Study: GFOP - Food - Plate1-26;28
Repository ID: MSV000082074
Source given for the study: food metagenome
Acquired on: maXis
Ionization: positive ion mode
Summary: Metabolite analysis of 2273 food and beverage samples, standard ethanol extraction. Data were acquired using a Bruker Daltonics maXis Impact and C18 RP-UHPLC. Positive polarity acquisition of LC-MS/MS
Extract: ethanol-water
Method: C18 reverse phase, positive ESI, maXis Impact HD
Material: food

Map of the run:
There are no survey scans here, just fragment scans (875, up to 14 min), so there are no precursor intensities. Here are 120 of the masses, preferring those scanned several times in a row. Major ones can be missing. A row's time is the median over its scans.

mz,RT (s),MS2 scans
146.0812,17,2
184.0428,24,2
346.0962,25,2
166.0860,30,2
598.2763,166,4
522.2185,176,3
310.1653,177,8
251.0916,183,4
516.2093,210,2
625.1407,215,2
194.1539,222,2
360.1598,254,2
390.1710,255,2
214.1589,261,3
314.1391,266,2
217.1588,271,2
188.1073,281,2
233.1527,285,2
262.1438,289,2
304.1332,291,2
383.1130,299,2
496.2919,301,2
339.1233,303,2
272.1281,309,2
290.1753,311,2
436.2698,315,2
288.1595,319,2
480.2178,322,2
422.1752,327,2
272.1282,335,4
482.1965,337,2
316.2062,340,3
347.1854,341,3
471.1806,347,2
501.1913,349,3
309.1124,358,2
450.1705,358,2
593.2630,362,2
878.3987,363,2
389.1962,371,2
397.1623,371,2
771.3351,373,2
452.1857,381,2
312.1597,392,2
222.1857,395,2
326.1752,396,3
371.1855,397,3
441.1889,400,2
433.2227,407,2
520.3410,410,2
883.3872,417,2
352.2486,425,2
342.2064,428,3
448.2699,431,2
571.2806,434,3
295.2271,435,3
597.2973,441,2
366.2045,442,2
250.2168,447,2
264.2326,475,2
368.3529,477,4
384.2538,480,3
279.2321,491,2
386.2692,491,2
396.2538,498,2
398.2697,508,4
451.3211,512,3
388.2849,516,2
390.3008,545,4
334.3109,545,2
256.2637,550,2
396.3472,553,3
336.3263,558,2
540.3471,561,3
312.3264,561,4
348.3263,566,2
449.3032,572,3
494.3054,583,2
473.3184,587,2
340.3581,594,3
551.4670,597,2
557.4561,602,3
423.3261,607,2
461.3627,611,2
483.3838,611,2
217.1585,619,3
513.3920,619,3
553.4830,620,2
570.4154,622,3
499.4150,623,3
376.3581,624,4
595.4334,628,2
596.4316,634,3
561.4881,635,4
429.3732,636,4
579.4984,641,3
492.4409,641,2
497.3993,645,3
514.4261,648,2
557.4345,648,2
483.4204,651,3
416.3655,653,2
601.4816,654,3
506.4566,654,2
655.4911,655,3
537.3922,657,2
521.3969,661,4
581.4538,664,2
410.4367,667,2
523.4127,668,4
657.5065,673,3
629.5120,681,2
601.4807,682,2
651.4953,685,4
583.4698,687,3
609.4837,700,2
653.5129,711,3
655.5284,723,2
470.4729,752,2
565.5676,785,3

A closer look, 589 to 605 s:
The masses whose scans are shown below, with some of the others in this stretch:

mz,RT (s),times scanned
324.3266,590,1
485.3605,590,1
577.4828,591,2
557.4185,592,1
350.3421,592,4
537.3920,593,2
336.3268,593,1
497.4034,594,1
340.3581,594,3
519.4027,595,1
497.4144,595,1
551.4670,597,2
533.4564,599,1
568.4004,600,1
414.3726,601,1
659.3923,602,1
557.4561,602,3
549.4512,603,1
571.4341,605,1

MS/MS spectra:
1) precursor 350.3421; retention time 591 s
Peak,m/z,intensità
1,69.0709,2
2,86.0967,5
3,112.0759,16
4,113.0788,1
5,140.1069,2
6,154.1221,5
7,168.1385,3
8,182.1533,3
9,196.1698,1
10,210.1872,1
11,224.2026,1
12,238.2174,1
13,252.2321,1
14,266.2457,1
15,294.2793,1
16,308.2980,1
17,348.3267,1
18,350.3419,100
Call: Likely the lipid FA 18:1 amide of piperidine (C23H43NO, [M+H]+). (p = 0.85).
Peak assignments:
  m/z 350.3419 precursor
  m/z 294.2793 C19H36NO+ (loss of C4H8)
  m/z 252.2321 C16H30NO+ (loss of C7H14)
  m/z 238.2174 C15H28NO+ (loss of C8H16)
  m/z 196.1698 C12H22NO+ (loss of C11H22)
  m/z 182.1533 C11H20NO+ (loss of C12H24)
  m/z 168.1385 C10H18NO+ (loss of C13H26)
  m/z 154.1221 C9H16NO+ (loss of C14H28)
  m/z 140.1069 C8H14NO+
  m/z 112.0759 C6H10NO+
  m/z 86.0967 C5H12N+

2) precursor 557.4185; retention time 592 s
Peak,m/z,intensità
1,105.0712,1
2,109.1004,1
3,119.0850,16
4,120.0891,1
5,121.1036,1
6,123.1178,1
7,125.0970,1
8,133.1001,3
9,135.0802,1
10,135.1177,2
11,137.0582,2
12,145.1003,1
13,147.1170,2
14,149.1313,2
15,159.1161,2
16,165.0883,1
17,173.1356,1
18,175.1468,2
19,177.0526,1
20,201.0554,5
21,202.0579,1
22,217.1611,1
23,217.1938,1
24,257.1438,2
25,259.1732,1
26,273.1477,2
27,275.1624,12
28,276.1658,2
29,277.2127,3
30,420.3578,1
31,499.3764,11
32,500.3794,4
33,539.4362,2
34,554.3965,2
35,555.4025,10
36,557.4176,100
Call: Tentative composition C33H58NaO5+. (p = 0.53).
Peak assignments:
  m/z 557.4176 precursor
  m/z 277.2127 C16H30NaO2+
  m/z 275.1624 C15H24NaO3+
  m/z 273.1477 C17H21O3+
  m/z 177.0526 C8H10NaO3+
  m/z 165.0883 C8H14NaO2+
  m/z 159.1161 C12H15+
  m/z 147.1170 C11H15+
  m/z 145.1003 C11H13+
  m/z 137.0582 C6H10NaO2+
  m/z 135.1177 C10H15+
  m/z 135.0802 C9H11O+
  m/z 125.0970 C8H13O+
  m/z 119.0850 C9H11+
  m/z 109.1004 C8H13+

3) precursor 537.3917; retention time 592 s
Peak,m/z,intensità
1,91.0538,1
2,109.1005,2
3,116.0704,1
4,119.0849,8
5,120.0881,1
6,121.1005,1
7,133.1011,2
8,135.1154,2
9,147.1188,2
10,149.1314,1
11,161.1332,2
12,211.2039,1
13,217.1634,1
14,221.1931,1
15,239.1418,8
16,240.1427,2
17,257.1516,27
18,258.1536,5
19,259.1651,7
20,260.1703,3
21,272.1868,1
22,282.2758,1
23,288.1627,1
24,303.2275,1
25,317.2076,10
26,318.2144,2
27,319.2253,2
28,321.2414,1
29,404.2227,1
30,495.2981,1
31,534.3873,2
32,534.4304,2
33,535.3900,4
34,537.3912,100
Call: Likely formula C33H54O4 ([M+Na]+, ion C33H54NaO4+). (p = 0.88).
Peak assignments:
  m/z 537.3912 precursor
  m/z 319.2253 C18H32NaO3+
  m/z 317.2076 C18H30NaO3+
  m/z 257.1516 C15H22NaO2+
  m/z 161.1332 C12H17+
  m/z 133.1011 C10H13+
  m/z 121.1005 C9H13+
  m/z 119.0849 C9H11+
  m/z 109.1005 C8H13+
Chance of each structure for C33H54O4 [M+Na]+:
  0.14 CCCCCC=CCC=CCCCCCCCC(=O)OCC1C2(C)CCCC(C)(C)C2C(=O)C2OC21C
  0.86 none of these

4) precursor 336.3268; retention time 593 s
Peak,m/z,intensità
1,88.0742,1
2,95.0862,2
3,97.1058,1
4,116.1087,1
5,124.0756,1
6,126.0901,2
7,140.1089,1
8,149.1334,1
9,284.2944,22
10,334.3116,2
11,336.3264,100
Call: By mass alone: 124.0756 C7H10NO+. Candidate ion formulas, none certain: C22H42NO+, score 0.26. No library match.

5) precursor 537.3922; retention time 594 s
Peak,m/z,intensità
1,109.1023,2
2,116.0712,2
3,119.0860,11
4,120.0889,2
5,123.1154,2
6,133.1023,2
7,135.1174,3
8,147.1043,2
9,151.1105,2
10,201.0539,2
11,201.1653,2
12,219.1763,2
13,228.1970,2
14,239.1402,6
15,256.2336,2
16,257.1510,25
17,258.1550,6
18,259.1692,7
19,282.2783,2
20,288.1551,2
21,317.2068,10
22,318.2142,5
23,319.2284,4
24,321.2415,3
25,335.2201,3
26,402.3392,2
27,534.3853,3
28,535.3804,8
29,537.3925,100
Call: Likely formula C33H54O4 ([M+Na]+, ion C33H54NaO4+). (p = 0.88).
Peak assignments:
  m/z 537.3925 precursor
  m/z 335.2201 C18H32NaO4+
  m/z 321.2415 C20H33O3+
  m/z 259.1692 C17H23O2+
  m/z 257.1510 C15H22NaO2+
  m/z 239.1402 C15H20NaO+
  m/z 201.0539 C12H9O3+
  m/z 135.1174 C10H15+
  m/z 119.0860 C9H11+
Chance of each structure for C33H54O4 [M+Na]+:
  0.14 CCCCCC=CCC=CCCCCCCCC(=O)OCC1C2(C)CCCC(C)(C)C2C(=O)C2OC21C
  0.86 none of these

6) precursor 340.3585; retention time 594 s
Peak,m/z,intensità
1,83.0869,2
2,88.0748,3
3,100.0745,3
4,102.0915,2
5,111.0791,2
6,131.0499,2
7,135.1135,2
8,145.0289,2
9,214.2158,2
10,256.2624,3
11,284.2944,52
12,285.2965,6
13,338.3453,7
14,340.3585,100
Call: Tentative composition C22H46NO+. This scan alone may not settle the call. (p = 0.84).
Peak assignments:
  m/z 340.3585 precursor
  m/z 284.2944 C18H38NO+ (loss of C4H8)
  m/z 102.0915 C5H12NO+
  m/z 88.0748 C4H10NO+

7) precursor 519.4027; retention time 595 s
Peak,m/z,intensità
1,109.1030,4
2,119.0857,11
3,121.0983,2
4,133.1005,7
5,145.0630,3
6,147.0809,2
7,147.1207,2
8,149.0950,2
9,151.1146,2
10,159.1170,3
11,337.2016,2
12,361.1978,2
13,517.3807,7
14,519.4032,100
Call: By mass alone: 159.1170 C12H15+, 119.0857 C9H11+. No formula scored well. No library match.

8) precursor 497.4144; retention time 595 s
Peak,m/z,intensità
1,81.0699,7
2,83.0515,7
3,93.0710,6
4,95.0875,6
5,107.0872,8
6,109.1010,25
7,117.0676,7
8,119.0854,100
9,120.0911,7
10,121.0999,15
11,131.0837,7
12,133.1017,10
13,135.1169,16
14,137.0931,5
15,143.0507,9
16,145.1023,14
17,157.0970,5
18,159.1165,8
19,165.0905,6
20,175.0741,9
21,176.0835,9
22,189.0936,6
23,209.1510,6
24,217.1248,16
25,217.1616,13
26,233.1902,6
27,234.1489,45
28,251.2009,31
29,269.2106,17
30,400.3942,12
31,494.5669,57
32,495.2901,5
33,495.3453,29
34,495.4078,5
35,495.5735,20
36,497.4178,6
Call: By mass alone: 159.1165 C12H15+, 157.0970 C7H13N2O2+, 135.1169 C10H15+, 133.1017 C10H13+, 119.0854 C9H11+, 109.1010 C8H13+, 81.0699 C6H9+. No formula scored well. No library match.

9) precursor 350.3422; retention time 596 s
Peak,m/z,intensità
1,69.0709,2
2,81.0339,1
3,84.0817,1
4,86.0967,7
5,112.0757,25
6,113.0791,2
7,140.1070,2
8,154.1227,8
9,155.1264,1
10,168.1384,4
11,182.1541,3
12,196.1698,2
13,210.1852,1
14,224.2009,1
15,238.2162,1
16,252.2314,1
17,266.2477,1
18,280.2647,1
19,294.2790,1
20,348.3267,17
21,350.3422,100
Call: Likely the lipid FA 18:1 amide of piperidine (C23H43NO, [M+H]+). (p = 0.85).
Peak assignments:
  m/z 350.3422 precursor
  m/z 210.1852 C13H24NO+ (loss of C10H20)
  m/z 196.1698 C12H22NO+ (loss of C11H22)
  m/z 182.1541 C11H20NO+ (loss of C12H24)
  m/z 168.1384 C10H18NO+ (loss of C13H26)
  m/z 154.1227 C9H16NO+ (loss of C14H28)
  m/z 140.1070 C8H14NO+
  m/z 112.0757 C6H10NO+
  m/z 86.0967 C5H12N+
  m/z 84.0817 C5H10N+

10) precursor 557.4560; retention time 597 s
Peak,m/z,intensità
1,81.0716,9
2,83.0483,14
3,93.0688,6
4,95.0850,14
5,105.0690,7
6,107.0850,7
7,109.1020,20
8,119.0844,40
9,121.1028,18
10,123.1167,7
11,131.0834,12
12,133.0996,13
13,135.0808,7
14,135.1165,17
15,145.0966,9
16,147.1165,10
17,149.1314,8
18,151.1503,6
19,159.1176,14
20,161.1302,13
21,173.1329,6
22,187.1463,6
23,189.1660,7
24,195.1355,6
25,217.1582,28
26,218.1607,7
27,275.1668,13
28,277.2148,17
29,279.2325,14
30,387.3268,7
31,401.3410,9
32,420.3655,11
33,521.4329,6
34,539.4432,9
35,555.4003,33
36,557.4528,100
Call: Mass differences fit 2 H2O to 521.4329. By mass alone: 173.1329 C13H17+, 147.1165 C11H15+, 145.0966 C6H13N2O2+, 135.1165 C10H15+, 135.0808 C9H11O+, 123.1167 C9H15+, 107.0850 C8H11+, 95.0850 C7H11+. No formula scored well. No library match.

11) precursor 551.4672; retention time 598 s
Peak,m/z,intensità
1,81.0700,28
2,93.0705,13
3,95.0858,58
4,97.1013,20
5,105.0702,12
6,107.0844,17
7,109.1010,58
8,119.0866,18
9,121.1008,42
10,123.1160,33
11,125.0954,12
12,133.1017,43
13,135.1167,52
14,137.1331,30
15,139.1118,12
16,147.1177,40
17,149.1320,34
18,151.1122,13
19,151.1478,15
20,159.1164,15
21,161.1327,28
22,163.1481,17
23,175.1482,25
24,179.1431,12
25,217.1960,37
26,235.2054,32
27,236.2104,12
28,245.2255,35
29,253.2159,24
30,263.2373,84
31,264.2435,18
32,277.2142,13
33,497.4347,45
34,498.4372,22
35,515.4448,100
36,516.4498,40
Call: Tentative composition C34H63O5+.
Peak assignments:
  m/z 515.4448 C34H59O3+ (loss of 2 H2O)
  m/z 497.4347 C34H57O2+ (loss of 3 H2O)
  m/z 263.2373 C18H31O+
  m/z 253.2159 C16H29O2+
  m/z 245.2255 C18H29+
  m/z 235.2054 C16H27O+
  m/z 179.1431 C12H19O+
  m/z 175.1482 C13H19+
  m/z 163.1481 C12H19+
  m/z 161.1327 C12H17+
  m/z 159.1164 C12H15+
  m/z 151.1478 C11H19+
  m/z 151.1122 C10H15O+
  m/z 149.1320 C11H17+
  m/z 147.1177 C11H15+
  m/z 139.1118 C9H15O+
  m/z 137.1331 C10H17+
  m/z 135.1167 C10H15+
  m/z 133.1017 C10H13+
  m/z 125.0954 C8H13O+
  m/z 123.1160 C9H15+
  m/z 121.1008 C9H13+
  m/z 109.1010 C8H13+
  m/z 105.0702 C8H9+
  m/z 97.1013 C7H13+
  m/z 95.0858 C7H11+
  m/z 93.0705 C7H9+
  m/z 81.0700 C6H9+

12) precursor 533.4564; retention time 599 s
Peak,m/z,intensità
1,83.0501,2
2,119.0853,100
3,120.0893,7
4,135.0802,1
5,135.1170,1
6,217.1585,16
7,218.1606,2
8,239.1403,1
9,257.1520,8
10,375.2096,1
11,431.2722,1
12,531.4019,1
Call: Tentative composition C34H61O4+. This ion alone may not settle the call. (p = 0.78).
Peak assignments:
  m/z 217.1585 C15H21O+
  m/z 119.0853 C9H11+

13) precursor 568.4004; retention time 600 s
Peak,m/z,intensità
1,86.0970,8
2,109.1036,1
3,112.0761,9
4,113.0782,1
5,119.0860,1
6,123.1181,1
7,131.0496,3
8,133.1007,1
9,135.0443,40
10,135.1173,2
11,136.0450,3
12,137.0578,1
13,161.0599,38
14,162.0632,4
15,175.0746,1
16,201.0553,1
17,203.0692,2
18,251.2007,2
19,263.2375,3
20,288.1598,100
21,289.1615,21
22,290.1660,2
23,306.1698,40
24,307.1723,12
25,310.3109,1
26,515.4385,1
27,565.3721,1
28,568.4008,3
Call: By mass alone: 112.0761 C6H10NO+, 86.0970 C5H12N+. No formula scored well. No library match.

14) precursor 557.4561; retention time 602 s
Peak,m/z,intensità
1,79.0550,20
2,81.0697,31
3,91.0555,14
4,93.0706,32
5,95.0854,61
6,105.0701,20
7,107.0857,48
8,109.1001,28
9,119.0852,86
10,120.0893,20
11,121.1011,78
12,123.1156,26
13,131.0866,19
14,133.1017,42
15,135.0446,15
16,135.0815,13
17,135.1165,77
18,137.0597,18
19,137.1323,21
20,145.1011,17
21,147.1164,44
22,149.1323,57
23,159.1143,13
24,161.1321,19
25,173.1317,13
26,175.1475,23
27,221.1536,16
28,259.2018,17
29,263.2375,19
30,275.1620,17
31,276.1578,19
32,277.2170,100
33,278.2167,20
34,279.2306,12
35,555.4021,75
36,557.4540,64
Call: Ion formula C36H61O4+; adduct and structure open. (p = 1.00). Likely class: Fatty Acyls.
Peak assignments:
  m/z 557.4540 precursor
  m/z 277.2170 C18H29O2+
  m/z 263.2375 C18H31O+
  m/z 221.1536 C14H21O2+
  m/z 175.1475 C13H19+
  m/z 173.1317 C13H17+
  m/z 161.1321 C12H17+
  m/z 149.1323 C11H17+
  m/z 147.1164 C11H15+
  m/z 145.1011 C11H13+
  m/z 137.1323 C10H17+
  m/z 137.0597 C8H9O2+
  m/z 135.1165 C10H15+
  m/z 135.0446 C8H7O2+
  m/z 133.1017 C10H13+
  m/z 121.1011 C9H13+
  m/z 119.0852 C9H11+
  m/z 107.0857 C8H11+
  m/z 105.0701 C8H9+
  m/z 95.0854 C7H11+
  m/z 93.0706 C7H9+
  m/z 81.0697 C6H9+
  m/z 79.0550 C6H7+

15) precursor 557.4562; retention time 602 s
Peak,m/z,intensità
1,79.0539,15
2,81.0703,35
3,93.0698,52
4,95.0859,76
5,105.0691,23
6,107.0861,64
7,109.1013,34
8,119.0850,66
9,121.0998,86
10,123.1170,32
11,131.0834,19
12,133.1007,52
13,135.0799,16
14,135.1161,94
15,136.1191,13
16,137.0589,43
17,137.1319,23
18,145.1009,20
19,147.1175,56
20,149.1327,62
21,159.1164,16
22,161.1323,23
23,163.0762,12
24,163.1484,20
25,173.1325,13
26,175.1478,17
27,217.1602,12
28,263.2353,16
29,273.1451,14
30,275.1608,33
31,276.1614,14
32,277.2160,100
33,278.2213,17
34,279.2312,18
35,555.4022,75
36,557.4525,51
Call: By mass alone: 173.1325 C13H17+, 163.1484 C12H19+, 161.1323 C12H17+, 159.1164 C12H15+, 149.1327 C11H17+, 145.1009 C11H13+, 137.1319 C10H17+, 133.1007 C10H13+, 123.1170 C9H15+, 119.0850 C9H11+, 109.1013 C8H13+, 95.0859 C7H11+, 93.0698 C7H9+, 81.0703 C6H9+, 79.0539 C6H7+. No formula scored well. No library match.

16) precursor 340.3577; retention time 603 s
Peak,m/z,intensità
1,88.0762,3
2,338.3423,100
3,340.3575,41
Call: Ion formula C22H46NO+; adduct and structure open.

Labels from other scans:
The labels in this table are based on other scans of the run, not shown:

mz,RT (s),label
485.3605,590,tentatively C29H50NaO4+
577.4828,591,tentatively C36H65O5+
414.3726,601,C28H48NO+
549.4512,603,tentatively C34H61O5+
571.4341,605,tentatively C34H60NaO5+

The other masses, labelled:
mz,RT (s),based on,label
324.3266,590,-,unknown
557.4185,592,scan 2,tentatively C33H58NaO5+
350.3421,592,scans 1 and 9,"likely FA 18:1 amide of piperidine, C23H43NO [M+H]+"
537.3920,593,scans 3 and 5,probably C33H54O4 [M+Na]+
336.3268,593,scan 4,unknown
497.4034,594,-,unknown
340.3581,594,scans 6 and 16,tentatively C22H46NO+
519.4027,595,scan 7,unknown
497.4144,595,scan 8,unknown
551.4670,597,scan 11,tentatively C34H63O5+
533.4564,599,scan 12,tentatively C34H61O4+
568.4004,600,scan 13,unknown
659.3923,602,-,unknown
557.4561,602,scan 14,C36H61O4+